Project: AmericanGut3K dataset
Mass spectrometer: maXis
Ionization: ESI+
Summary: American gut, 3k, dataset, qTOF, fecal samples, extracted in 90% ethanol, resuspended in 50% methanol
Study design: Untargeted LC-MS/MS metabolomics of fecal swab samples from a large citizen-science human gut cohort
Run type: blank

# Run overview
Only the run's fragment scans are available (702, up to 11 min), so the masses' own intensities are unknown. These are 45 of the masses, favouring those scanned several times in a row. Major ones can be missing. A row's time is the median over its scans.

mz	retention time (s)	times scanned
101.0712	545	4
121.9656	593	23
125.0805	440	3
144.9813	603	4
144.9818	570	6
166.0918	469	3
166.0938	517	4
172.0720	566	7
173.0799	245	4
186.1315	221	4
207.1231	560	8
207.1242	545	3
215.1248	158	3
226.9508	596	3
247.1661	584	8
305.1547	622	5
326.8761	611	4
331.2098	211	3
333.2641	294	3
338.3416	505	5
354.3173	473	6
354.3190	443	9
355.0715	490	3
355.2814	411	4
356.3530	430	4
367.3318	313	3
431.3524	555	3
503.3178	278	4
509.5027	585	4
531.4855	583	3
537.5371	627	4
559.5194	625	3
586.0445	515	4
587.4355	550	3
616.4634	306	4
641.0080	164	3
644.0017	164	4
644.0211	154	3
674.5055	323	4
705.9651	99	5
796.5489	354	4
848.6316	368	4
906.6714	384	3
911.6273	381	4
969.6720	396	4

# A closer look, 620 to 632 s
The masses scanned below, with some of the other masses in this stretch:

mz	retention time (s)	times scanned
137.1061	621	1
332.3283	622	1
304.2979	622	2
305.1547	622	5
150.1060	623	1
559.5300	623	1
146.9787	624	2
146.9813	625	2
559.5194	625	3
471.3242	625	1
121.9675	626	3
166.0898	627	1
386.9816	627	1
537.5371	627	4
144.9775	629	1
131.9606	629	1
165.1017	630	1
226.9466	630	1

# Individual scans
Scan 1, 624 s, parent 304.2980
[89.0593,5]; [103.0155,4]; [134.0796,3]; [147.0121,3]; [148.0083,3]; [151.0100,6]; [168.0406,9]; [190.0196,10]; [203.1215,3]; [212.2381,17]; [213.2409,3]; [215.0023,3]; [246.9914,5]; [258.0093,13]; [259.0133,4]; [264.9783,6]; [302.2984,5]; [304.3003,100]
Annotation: The ion is C21H38N+. This scan alone may not settle the call.

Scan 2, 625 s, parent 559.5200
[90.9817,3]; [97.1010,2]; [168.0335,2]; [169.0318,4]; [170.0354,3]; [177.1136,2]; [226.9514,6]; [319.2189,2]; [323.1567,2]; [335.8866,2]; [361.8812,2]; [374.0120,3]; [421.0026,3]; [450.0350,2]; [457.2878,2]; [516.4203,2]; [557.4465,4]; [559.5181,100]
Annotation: Best ion formula, uncertain: C34H68N2NaO2+. Another ion of the same compound would help confirm this.

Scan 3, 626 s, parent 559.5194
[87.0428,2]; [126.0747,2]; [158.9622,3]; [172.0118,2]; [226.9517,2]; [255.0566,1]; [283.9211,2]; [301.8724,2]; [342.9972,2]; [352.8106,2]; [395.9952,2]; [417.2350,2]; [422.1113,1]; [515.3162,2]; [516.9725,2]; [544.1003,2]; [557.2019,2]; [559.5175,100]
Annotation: Best ion formula, uncertain: C34H68N2NaO2+. Another ion of the same compound would help confirm this.

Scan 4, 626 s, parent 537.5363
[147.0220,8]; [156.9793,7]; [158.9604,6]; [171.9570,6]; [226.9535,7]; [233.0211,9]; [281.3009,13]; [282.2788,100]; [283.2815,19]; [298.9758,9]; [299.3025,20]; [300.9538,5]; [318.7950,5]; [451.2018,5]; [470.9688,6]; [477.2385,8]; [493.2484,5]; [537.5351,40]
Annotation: Ion C34H69N2O2+, likely [M+H]+ of C34H68N2O2; structure open.
Peaks: 282.2788: C18H36NO+; 537.5351: C34H69N2O2+ (precursor)
Chance of each structure for C34H68N2O2 [M+H]+: N-[2-(hexadecanoylamino)ethyl]hexadecanamide, CCCCCCCCCCCCCCCC(=O)NCCNC(=O)CCCCCCCCCCCCCCC 0.33; 2-hexyl-N-[2-(2-hexyldecanoylamino)ethyl]decanamide, CCCCCCCCC(CCCCCC)C(=O)NCCNC(=O)C(CCCCCC)CCCCCCCC 0.05; something else 0.62

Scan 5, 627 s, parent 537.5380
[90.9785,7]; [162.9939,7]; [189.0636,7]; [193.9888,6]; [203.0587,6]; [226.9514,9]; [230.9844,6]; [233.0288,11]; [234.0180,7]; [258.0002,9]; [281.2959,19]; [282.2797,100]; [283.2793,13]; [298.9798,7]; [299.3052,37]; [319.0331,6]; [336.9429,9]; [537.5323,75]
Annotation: Tentatively N-[2-(hexadecanoylamino)ethyl]hexadecanamide, CCCCCCCCCCCCCCCC(=O)NCCNC(=O)CCCCCCCCCCCCCCC or a related isomer (C34H68N2O2, [M+H]+). This scan alone may not settle the call.
Peaks: 281.2959: C18H37N2+; 282.2797: C18H36NO+; 299.3052: C18H39N2O+; 537.5323: C34H69N2O2+ (precursor)

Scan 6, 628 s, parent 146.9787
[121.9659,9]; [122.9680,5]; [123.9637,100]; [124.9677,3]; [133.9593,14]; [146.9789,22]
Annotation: Reads as inorganic or metal-containing ion.

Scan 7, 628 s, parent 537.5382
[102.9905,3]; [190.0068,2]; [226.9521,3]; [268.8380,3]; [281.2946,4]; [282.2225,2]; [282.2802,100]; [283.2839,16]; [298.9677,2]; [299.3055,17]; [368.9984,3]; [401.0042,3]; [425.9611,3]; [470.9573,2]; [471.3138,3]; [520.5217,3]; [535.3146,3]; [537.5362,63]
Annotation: Tentatively N-[2-(hexadecanoylamino)ethyl]hexadecanamide, CCCCCCCCCCCCCCCC(=O)NCCNC(=O)CCCCCCCCCCCCCCC or a related isomer (C34H68N2O2, [M+H]+).
Peaks: 281.2946: C18H37N2+; 282.2802: C18H36NO+; 299.3055: C18H39N2O+; 537.5362: C34H69N2O2+ (precursor)

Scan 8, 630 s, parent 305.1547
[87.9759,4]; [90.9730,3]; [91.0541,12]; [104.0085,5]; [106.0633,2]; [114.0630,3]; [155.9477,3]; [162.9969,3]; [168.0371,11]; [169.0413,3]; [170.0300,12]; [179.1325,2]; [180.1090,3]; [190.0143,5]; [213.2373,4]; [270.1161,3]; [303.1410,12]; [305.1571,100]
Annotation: Mass differences fit H2O + NH3 to 270.1161. Fragments with one fitting formula: 91.0541 C7H7+.

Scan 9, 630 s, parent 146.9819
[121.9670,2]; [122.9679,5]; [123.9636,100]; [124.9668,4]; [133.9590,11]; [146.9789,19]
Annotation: Reads as inorganic or metal-containing ion.

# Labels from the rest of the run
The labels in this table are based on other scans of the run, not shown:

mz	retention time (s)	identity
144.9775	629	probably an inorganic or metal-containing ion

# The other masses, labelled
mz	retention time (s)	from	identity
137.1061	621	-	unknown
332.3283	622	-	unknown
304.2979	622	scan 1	probably C21H38N+
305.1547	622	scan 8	unknown
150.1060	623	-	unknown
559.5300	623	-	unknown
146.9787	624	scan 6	probably an inorganic or metal-containing ion
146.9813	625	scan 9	probably an inorganic or metal-containing ion
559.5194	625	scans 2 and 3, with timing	probably [M+Na]+ of the molecule that gives 537.5371 (tentatively N-[2-(hexadecanoylamino)ethyl]hexadecanamide or an isomer), usually a lab contaminant
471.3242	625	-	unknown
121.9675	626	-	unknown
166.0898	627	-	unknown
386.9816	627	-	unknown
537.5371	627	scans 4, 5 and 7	tentatively N-[2-(hexadecanoylamino)ethyl]hexadecanamide or an isomer, C34H68N2O2 [M+H]+, usually a lab contaminant
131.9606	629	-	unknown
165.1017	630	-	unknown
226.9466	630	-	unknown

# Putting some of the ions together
- At 627 s, 2 masses probably come from one molecule, tentatively N-[2-(hexadecanoylamino)ethyl]hexadecanamide or an isomer (C34H68N2O2), usually a lab contaminant: 537.5371 [M+H]+ and 559.5194 [M+Na]+.